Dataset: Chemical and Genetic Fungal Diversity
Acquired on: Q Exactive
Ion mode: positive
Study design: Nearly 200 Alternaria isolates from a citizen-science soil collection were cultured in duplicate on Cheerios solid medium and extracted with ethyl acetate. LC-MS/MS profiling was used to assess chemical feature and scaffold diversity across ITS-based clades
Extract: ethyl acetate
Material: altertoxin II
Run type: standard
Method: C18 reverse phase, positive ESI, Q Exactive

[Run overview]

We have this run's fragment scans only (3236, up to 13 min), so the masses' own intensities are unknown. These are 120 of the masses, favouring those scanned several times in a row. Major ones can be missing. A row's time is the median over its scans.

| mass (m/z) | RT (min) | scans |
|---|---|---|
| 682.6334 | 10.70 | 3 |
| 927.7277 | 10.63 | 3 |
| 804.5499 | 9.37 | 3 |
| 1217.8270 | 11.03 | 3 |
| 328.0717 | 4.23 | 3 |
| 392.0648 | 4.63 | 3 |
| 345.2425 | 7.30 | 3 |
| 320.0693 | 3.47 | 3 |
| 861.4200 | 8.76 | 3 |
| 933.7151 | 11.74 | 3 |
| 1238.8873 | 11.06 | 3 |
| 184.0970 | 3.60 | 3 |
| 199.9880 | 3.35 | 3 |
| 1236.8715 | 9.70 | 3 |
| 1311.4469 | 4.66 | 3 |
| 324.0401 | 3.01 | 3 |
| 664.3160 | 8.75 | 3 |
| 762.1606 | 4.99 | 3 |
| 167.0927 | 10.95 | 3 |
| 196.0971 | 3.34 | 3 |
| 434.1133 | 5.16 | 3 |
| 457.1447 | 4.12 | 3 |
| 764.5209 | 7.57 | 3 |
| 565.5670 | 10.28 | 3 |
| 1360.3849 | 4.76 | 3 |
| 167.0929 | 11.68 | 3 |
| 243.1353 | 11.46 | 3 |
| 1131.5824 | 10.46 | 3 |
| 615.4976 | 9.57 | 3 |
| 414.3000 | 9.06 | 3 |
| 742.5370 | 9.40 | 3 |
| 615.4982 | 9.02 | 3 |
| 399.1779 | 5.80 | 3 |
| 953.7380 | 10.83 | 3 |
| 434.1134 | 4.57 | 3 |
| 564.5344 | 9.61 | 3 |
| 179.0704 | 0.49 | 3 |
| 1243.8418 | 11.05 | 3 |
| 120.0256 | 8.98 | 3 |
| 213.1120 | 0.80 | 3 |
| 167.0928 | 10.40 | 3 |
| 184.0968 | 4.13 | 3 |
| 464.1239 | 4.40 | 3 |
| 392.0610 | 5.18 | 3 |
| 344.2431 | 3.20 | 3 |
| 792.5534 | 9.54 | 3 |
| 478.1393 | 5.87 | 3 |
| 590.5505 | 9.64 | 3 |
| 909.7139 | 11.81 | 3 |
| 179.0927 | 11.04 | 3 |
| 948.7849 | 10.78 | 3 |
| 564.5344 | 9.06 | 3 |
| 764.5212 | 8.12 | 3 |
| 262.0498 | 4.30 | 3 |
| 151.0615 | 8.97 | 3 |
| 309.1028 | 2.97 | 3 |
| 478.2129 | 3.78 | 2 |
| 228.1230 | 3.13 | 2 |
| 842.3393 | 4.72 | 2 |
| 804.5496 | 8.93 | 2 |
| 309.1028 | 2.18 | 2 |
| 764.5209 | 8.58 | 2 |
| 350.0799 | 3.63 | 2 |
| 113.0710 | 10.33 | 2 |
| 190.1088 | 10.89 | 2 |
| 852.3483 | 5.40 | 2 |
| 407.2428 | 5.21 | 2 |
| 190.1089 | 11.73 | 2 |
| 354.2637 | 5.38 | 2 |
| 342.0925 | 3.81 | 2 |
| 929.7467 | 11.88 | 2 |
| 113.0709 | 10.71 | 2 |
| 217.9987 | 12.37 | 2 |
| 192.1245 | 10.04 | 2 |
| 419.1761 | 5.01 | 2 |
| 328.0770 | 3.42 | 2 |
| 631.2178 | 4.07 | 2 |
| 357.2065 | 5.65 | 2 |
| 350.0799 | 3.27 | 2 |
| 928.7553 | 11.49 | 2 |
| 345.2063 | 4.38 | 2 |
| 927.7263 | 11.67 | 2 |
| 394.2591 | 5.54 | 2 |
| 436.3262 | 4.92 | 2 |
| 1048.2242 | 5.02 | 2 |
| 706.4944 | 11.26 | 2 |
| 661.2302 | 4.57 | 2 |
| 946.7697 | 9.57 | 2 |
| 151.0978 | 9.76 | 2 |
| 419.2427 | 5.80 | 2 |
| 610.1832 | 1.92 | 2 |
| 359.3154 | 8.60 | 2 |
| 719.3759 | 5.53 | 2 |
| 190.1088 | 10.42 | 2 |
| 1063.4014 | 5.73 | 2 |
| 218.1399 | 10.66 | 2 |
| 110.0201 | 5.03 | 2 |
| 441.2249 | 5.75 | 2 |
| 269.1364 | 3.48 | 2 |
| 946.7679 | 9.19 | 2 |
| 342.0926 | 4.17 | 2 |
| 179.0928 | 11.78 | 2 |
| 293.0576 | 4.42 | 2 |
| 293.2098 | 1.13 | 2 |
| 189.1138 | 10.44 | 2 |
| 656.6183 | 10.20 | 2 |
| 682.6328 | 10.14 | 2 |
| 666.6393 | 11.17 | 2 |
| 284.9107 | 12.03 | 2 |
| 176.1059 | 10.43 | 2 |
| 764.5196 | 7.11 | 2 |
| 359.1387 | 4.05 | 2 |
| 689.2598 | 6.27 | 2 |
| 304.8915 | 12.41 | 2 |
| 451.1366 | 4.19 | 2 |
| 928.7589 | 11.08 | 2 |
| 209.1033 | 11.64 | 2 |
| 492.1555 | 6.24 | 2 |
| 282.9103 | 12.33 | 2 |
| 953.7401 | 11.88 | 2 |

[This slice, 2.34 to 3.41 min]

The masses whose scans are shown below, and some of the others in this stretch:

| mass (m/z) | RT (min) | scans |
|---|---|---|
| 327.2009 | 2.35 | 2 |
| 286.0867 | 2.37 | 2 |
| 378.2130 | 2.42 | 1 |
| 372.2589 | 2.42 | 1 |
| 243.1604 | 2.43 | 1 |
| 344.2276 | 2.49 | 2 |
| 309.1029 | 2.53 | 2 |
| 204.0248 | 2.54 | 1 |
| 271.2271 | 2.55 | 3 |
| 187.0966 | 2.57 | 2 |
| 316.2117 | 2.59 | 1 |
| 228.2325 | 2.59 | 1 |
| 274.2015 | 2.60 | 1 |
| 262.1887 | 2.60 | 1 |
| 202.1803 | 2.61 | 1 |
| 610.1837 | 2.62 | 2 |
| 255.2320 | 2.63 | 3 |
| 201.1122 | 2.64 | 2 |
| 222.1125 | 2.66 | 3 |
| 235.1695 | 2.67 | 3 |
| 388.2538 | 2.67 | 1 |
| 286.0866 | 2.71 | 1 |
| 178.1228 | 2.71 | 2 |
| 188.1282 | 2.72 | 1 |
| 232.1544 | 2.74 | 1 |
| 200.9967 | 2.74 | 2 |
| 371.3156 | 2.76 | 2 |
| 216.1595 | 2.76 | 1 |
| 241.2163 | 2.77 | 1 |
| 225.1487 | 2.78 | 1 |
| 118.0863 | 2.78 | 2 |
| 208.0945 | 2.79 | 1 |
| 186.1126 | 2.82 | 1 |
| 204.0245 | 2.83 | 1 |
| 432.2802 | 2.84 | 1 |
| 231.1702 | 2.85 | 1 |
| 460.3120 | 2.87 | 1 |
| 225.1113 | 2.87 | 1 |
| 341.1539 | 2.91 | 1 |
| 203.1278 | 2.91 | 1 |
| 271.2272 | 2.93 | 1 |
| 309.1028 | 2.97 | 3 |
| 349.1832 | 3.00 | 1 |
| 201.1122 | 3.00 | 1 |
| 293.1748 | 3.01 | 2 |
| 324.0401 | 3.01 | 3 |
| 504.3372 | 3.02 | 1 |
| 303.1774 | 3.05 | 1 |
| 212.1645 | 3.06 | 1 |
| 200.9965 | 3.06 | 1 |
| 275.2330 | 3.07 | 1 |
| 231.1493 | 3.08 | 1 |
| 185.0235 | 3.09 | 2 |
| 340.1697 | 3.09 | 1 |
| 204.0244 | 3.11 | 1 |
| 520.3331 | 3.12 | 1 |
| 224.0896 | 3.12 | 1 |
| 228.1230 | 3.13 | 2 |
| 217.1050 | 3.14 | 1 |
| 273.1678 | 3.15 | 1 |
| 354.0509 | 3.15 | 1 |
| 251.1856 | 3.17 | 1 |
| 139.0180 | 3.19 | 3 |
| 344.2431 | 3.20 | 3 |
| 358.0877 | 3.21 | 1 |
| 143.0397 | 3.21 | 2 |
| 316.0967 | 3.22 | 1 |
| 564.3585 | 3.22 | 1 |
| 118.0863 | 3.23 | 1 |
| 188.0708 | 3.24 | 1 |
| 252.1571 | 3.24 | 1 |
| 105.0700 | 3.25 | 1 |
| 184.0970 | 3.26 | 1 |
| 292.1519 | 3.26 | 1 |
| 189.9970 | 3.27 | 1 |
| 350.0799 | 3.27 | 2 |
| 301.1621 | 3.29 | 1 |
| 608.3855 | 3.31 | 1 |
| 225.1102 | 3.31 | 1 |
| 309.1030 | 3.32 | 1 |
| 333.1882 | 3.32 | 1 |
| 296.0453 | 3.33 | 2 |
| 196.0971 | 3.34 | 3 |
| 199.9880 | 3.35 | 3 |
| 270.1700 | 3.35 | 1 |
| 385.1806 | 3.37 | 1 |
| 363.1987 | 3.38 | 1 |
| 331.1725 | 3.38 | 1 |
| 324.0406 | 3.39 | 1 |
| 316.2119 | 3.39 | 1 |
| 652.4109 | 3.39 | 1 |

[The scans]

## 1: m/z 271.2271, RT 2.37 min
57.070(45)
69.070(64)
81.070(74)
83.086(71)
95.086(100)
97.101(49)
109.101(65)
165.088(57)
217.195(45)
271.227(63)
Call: Fragments: 95.086 C7H11+, 81.070 C6H9+. Level 3: related to the [M+H-H2O]+ ion of 8-hydroxy-8-(3-octyloxiran-2-yl)octanoic acid, CCCCCCCCC1OC1C(O)CCCCCCC(=O)O, with -C2H2 (-26.0157 Da). That gives C16H31O3+. The link is tentative.

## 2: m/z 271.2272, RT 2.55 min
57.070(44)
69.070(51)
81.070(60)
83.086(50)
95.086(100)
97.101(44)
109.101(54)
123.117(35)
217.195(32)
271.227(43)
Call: Assigned product ions: 95.086 C7H11+, 81.070 C6H9+. Level 3: related to FA 18:2;O, with -C2H2 (-26.0157 Da). Ion C16H31O3+, neutral C16H30O3. The link is tentative.

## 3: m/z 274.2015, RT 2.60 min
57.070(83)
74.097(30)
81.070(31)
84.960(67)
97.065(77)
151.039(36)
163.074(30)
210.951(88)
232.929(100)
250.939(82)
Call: Tentative composition C14H28NO4+.

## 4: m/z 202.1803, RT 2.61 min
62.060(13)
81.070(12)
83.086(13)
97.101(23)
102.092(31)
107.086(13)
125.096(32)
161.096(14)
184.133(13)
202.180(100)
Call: Peaks explained: 125.096 C8H13O+, 107.086 C8H11+, 97.101 C7H13+, 83.086 C6H11+, 81.070 C6H9+. Ion formula C11H24NO2+; adduct and structure open.

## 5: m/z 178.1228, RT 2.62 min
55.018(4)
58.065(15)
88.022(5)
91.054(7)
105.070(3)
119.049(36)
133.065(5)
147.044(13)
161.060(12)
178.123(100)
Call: Ion formula C11H16NO+; adduct and structure open.
Candidates for C11H16NO [M]+, with the chance of each:
- (2-formylphenyl)methyl-trimethylazanium, C[N+](C)(C)Cc1ccccc1C=O (0.12)
- trimethyl(phenacyl)azanium, C[N+](C)(C)CC(=O)c1ccccc1 (0.04)
- (3-formylphenyl)methyl-trimethylazanium, C[N+](C)(C)Cc1cccc(C=O)c1 (0.03)
- other (0.81)

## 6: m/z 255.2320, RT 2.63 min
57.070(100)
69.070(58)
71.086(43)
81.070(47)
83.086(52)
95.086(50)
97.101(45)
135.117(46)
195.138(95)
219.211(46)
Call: Ion formula C16H31O2+; adduct and structure open. Likely class: Fatty Acyls.

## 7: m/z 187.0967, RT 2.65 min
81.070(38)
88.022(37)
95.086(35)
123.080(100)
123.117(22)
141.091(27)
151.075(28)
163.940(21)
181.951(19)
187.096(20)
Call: Assigned product ions: 151.075 C9H11O2+, 141.091 C8H13O2+, 123.080 C8H11O+, 95.086 C7H11+, 81.070 C6H9+. Likely formula C9H14O4 ([M+H]+, ion C9H15O4+).

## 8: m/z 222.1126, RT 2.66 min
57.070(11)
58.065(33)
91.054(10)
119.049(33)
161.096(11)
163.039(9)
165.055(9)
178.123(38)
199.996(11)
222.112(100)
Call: Assigned ions: 178.123 C11H16NO+, 119.049 C8H7O+. Ion formula C12H16NO3+; adduct and structure open.

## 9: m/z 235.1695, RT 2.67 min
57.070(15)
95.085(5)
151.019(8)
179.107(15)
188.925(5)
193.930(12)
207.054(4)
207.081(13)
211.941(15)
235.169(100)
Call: Ion formula C15H23O2+; adduct and structure open.

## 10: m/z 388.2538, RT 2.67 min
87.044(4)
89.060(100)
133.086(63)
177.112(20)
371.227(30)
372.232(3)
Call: Assigned product ions: 371.227 C16H35O9+, 133.086 C6H13O3+, 89.060 C4H9O2+. Octaethylene glycol, OCCOCCOCCOCCOCCOCCOCCOCCO; C16H34O9, [M+NH4]+. No standard was run. Likely class: Organooxygen compounds.
Candidates for C16H34O9 [M+NH4]+, with the chance of each:
- Octaethylene glycol, OCCOCCOCCOCCOCCOCCOCCOCCO (0.91)
- other (0.09)

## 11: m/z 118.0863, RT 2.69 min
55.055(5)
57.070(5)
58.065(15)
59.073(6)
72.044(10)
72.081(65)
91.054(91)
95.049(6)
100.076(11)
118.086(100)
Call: Mass differences fit H2O to 100.076, CH2O2 to 72.081, C2H6O to 72.044, C2H4O2 to 58.065. Ion formula C5H12NO2+; adduct and structure open.

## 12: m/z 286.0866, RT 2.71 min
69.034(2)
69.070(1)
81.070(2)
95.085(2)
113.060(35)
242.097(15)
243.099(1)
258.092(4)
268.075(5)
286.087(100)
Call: Ion C19H12NO2+; neutral C19H11NO2, RDBE 15; structure open.

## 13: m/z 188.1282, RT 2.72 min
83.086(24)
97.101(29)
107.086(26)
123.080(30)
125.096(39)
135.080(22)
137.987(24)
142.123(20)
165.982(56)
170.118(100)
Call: Assigned ions: 170.118 C9H16NO2+, 125.096 C8H13O+. Ion formula C9H18NO3+; adduct and structure open.

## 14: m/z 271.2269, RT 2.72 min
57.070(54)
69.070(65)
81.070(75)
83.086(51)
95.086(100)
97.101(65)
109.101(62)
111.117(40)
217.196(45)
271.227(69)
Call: Assigned product ions: 95.086 C7H11+, 81.070 C6H9+. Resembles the [M+H-H2O]+ spectrum of 9,10-Dihydroxystearic acid (CCCCCCCCC(O)C(O)CCCCCCCC(=O)O, m/z 299.2581); the precursor differs by -C2H4. That gives C16H31O3+. The scaffold is a hypothesis.

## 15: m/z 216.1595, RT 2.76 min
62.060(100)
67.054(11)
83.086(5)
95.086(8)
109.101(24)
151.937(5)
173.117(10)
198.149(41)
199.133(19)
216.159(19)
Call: Peaks explained: 198.149 C11H20NO2+, 62.060 C2H8NO+. Likely formula C11H21NO3 ([M+H]+, ion C11H22NO3+). Likely class: Organonitrogen compounds.
Candidates for C11H21NO3 [M+H]+, with the chance of each:
- O=CCCCCCCCC(=O)NCCO (in silico) (0.11)
- CC(=O)CCCCCCC(=O)NCCO (in silico) (0.07)
- other (0.82)

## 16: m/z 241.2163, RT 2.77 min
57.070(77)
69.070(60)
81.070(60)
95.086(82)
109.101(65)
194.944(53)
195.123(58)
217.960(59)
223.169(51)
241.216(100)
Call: Ion formula C15H29O2+; adduct and structure open.

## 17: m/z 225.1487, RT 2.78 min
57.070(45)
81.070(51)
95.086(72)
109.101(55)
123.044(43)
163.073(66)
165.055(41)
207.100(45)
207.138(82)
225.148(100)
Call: Likely formula C13H20O3 ([M+H]+, ion C13H21O3+).

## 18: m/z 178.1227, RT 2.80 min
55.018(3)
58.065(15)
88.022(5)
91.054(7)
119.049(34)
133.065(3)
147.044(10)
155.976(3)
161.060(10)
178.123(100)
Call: Ion formula C11H16NO+; adduct and structure open.
Candidates for C11H16NO [M]+, with the chance of each:
- (2-formylphenyl)methyl-trimethylazanium, C[N+](C)(C)Cc1ccccc1C=O (0.16)
- trimethyl(phenacyl)azanium, C[N+](C)(C)CC(=O)c1ccccc1 (0.09)
- (3-formylphenyl)methyl-trimethylazanium, C[N+](C)(C)Cc1cccc(C=O)c1 (0.06)
- other (0.69)

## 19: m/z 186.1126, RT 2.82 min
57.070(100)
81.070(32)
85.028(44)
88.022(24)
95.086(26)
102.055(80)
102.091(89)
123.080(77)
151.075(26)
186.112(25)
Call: Ion formula C9H16NO3+; adduct and structure open.

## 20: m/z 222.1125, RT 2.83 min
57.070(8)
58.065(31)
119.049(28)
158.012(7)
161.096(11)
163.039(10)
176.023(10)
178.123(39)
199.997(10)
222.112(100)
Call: Fragment formulas: 178.123 C11H16NO+, 58.065 C3H8N+. Ion formula C12H16NO3+; adduct and structure open.

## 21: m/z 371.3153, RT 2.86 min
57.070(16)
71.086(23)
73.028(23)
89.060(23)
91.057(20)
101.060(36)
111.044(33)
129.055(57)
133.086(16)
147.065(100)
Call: Assigned ions: 147.065 C6H11O4+, 129.055 C6H9O3+. Formula C22H42O4, ion [M+H]+. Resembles Di(2-ethylhexyl) adipate (CCCCC(CC)COC(=O)CCCCC(=O)OCC(CC)CCCC) but not peak for peak; possibly an isomer. Compound class: Lipids and lipid-like molecules / Fatty Acyls.

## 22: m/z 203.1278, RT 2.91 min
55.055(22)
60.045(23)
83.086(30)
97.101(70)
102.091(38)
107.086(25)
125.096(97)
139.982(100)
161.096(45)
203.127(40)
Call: Assigned product ions: 125.096 C8H13O+, 107.086 C8H11+, 97.101 C7H13+, 83.086 C6H11+. Likely formula C10H18O4 ([M+H]+, ion C10H19O4+).
Candidates for C10H18O4 [M+H]+, with the chance of each:
- COC(=O)CCCCCCCC(=O)O (0.26)
- Sebacic acid, O=C(O)CCCCCCCCC(=O)O (0.12)
- other (0.62)

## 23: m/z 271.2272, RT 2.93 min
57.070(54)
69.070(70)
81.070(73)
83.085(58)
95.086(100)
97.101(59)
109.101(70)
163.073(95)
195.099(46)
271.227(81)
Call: Ion formula C16H31O3+; adduct and structure open.

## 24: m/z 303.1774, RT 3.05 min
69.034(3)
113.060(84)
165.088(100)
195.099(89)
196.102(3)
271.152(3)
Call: Ion formula C11H23N6O4+; adduct and structure open.

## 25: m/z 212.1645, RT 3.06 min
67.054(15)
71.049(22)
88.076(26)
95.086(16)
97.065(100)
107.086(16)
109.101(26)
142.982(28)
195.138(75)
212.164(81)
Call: Ion formula C12H22NO2+; adduct and structure open.

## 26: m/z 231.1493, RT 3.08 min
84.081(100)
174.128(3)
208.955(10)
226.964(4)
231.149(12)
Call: Likely formula C14H18N2O ([M+H]+, ion C14H19N2O+).
Candidates for C14H18N2O [M+H]+, with the chance of each:
- 4-HO-MPMI, CN1CCCC1Cc1c[nH]c2cccc(O)c12 (0.24)
- other (0.76)

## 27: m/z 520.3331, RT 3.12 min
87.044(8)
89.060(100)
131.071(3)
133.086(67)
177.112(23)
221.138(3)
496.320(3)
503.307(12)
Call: C22H46O12, seen as [M+NH4]+. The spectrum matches undecaethylene glycol, OCCOCCOCCOCCOCCOCCOCCOCCOCCOCCOCCO (MSI level 2). Regioisomers cannot be ruled out by MS2. (Organic oxygen compounds > Organooxygen compounds)

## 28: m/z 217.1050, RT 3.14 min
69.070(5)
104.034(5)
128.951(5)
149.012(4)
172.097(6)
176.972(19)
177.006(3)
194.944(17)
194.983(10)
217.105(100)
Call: Small ions: 172.097 C8H14NO3+. Formula: undetermined. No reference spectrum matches.

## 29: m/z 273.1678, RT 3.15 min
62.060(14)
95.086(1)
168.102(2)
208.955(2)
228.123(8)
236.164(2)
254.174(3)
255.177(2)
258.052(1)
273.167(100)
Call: Ion formula C12H26NaO5+; adduct and structure open. This ion alone may not settle the call.

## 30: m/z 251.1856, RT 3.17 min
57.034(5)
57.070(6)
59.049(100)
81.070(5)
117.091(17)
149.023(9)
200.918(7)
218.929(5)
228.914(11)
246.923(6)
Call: Fragment formulas: 117.091 C6H13O2+, 59.049 C3H7O+, 57.070 C4H9+. Tentatively Tetrapropylene glycol, CC(O)COC(C)COC(C)COC(C)CO (C12H26O5, [M+H]+). Likely class: Organooxygen compounds.
Candidates for C12H26O5 [M+H]+, with the chance of each:
- Tetrapropylene glycol, CC(O)COC(C)COC(C)COC(C)CO (0.51)
- CC(O)COC(C)COCC(C)OCC(C)O (0.05)
- CC(O)COCC(C)OC(C)COCC(C)O (0.03)
- other (0.41)

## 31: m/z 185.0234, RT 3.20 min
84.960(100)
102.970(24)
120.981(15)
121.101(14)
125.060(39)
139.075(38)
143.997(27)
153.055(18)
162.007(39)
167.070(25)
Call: Probably not a sample metabolite as such: calcium adduct ion, CaC5H9N2O3+. This scan alone may not settle the call.

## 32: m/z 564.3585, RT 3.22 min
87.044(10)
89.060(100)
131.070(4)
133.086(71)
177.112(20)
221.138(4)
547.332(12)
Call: [M+NH4]+ of dodecaethylene glycol (C24H50O13); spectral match. OCCOCCOCCOCCOCCOCCOCCOCCOCCOCCOCCOCCO. (Organic oxygen compounds / Organooxygen compounds)

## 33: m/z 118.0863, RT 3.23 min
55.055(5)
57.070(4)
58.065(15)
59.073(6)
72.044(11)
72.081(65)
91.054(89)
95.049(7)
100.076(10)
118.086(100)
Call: Mass differences fit H2O to 100.076, CH2O2 to 72.081, C2H6O to 72.044, C2H4O2 to 58.065. Assigned product ions: 72.081 C4H10N+, 72.044 C3H6NO+, 58.065 C3H8N+. Ion formula C5H12NO2+; adduct and structure open.

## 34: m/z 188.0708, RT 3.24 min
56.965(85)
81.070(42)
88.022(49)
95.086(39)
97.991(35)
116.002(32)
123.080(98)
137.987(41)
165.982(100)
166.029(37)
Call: Ion formula C11H10NO2+; adduct and structure open. This scan alone may not settle the call. Some main peaks are unassigned, so the spectrum may be mixed.

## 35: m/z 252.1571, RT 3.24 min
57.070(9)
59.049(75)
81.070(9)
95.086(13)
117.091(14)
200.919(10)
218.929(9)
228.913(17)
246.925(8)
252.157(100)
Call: Likely formula C12H23NO3 ([M+Na]+, ion C12H23NNaO3+). This scan alone may not settle the call.

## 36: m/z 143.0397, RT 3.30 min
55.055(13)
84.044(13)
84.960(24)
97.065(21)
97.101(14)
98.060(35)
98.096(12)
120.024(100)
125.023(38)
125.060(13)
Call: Small ions: 98.060 C5H8NO+, 97.065 C6H9O+, 84.044 C4H6NO+. Formula: undetermined. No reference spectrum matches.

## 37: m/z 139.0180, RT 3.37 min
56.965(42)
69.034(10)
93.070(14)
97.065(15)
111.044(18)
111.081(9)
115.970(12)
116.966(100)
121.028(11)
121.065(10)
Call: Formula: undetermined. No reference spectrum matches.

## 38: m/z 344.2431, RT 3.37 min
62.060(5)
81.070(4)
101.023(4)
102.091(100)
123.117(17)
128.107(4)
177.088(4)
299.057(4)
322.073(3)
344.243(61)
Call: Likely formula C18H33NO5 ([M+H]+, ion C18H34NO5+). Likely class: Fatty Acyls.
Candidates for C18H33NO5 [M+H]+, with the chance of each:
- CCCOC(=O)CCC(=O)OC1CC(C)(C)N(CCO)C(C)(C)C1 (in silico) (0.07)
- CC(C)OC(=O)CCC(=O)OC1CC(C)(C)N(CCO)C(C)(C)C1 (in silico) (0.04)
- other (0.89)

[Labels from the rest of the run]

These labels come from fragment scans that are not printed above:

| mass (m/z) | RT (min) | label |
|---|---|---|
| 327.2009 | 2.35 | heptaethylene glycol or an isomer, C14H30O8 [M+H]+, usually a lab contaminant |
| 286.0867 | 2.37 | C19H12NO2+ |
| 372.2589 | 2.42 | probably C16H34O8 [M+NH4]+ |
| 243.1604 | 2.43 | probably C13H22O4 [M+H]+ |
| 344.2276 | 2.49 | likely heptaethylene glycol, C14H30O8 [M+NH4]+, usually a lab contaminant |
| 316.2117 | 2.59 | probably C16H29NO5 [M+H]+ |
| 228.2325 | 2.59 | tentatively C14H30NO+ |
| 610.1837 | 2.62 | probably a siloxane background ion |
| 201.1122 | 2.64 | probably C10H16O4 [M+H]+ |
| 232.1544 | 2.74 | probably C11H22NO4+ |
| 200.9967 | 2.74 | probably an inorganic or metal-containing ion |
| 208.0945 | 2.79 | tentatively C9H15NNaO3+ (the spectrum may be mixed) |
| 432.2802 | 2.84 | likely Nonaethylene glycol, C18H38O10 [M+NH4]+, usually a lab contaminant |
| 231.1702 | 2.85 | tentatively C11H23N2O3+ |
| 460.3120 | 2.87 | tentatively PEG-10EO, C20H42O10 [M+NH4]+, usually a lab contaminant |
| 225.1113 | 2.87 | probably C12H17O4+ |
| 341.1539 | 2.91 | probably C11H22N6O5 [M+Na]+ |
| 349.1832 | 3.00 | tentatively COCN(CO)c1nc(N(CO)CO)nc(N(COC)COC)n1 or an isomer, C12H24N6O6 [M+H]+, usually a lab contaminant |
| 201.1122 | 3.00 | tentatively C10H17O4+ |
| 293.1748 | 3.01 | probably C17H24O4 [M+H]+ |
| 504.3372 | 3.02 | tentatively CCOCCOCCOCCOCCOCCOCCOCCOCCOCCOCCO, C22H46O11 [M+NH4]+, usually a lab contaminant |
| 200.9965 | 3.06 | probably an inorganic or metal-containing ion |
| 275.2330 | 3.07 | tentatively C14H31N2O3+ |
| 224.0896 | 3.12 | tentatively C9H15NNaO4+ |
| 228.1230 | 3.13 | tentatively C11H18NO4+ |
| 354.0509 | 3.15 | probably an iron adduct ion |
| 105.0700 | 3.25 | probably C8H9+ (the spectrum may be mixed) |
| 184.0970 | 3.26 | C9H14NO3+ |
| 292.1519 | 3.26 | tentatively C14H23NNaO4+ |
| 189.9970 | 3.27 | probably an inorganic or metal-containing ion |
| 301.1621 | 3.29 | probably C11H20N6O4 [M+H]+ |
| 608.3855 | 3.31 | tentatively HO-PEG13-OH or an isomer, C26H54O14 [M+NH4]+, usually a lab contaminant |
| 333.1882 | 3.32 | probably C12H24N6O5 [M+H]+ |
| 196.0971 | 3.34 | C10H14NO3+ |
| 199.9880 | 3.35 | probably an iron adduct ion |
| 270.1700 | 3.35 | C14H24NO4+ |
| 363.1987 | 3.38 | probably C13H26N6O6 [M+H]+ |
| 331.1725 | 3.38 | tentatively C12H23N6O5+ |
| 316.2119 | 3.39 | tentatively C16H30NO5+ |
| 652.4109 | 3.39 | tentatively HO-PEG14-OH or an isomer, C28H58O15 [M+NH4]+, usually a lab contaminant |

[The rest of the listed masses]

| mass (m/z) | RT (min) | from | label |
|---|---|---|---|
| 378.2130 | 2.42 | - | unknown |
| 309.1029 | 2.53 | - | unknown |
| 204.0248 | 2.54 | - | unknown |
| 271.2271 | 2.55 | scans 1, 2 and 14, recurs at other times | C16H31O3+ (perhaps background, or a peak's tail) |
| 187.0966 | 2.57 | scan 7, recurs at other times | probably C9H14O4 [M+H]+ (perhaps background, or a peak's tail) |
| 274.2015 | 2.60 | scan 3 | tentatively C14H28NO4+ |
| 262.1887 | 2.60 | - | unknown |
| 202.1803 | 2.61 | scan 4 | C11H24NO2+ |
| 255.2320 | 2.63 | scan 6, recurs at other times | C16H31O2+ (perhaps background, or a peak's tail) |
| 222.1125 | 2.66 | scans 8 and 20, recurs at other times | C12H16NO3+ (perhaps background, or a peak's tail) |
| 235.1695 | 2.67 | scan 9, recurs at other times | C15H23O2+ (perhaps background, or a peak's tail) |
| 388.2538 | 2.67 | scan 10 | Octaethylene glycol, C16H34O9 [M+NH4]+, usually a lab contaminant |
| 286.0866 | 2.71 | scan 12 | C19H12NO2+ |
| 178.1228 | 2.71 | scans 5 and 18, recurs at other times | C11H16NO+ (perhaps background, or a peak's tail) |
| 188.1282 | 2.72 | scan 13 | C9H18NO3+ |
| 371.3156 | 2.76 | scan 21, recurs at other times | tentatively Di(2-ethylhexyl) adipate or an isomer, C22H42O4 [M+H]+, usually a lab contaminant (perhaps background, or a peak's tail) |
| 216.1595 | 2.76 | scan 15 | probably C11H21NO3 [M+H]+ |
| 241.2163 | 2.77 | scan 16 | C15H29O2+ |
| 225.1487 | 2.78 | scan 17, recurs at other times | probably C13H20O3 [M+H]+ (perhaps background, or a peak's tail) |
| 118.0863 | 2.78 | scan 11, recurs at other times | C5H12NO2+ (perhaps background, or a peak's tail) |
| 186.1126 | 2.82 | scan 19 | C9H16NO3+ |
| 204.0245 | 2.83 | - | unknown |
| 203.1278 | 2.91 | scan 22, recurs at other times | probably C10H18O4 [M+H]+ (perhaps background, or a peak's tail) |
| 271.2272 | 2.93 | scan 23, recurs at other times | C16H31O3+ (perhaps background, or a peak's tail) |
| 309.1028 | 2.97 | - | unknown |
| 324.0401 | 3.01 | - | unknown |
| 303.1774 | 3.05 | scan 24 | C11H23N6O4+ |
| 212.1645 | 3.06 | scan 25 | C12H22NO2+ |
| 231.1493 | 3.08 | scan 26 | probably C14H18N2O [M+H]+ |
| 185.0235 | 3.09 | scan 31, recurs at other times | probably a calcium adduct ion (perhaps background, or a peak's tail) |
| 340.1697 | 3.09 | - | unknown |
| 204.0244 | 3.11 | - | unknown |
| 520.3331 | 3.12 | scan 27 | putatively undecaethylene glycol, C22H46O12 [M+NH4]+, usually a lab contaminant |
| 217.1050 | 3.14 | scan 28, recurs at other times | unknown (perhaps background, or a peak's tail) |
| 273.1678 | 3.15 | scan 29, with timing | probably [M+Na]+ of the molecule that gives 251.1856 (tentatively Tetrapropylene glycol), usually a lab contaminant |
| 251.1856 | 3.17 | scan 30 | tentatively Tetrapropylene glycol, C12H26O5 [M+H]+, usually a lab contaminant |
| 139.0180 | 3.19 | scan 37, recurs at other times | unknown (perhaps background, or a peak's tail) |
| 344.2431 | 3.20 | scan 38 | probably C18H33NO5 [M+H]+ |
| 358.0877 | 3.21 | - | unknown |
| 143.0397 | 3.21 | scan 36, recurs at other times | unknown (perhaps background, or a peak's tail) |
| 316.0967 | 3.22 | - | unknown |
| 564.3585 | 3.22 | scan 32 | putatively dodecaethylene glycol, C24H50O13 [M+NH4]+, usually a lab contaminant |
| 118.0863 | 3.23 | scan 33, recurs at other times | C5H12NO2+ (perhaps background, or a peak's tail) |
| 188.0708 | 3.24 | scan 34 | probably C11H10NO2+ (the spectrum may be mixed) |
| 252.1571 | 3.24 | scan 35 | probably C12H23NO3 [M+Na]+ |
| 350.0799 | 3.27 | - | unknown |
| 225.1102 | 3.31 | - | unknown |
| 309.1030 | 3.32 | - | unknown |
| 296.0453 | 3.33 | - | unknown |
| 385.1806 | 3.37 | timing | probably [M+Na]+ of the molecule that gives 363.1987 (C13H26N6O6) |
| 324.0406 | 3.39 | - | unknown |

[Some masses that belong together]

- At 3.17 min, 2 masses probably come from one molecule, tentatively Tetrapropylene glycol (C12H26O5), usually a lab contaminant: 251.1856 [M+H]+ and 273.1678 [M+Na]+.
- At 3.38 min, 2 masses probably come from one molecule, C13H26N6O6: 363.1987 [M+H]+ and 385.1806 [M+Na]+.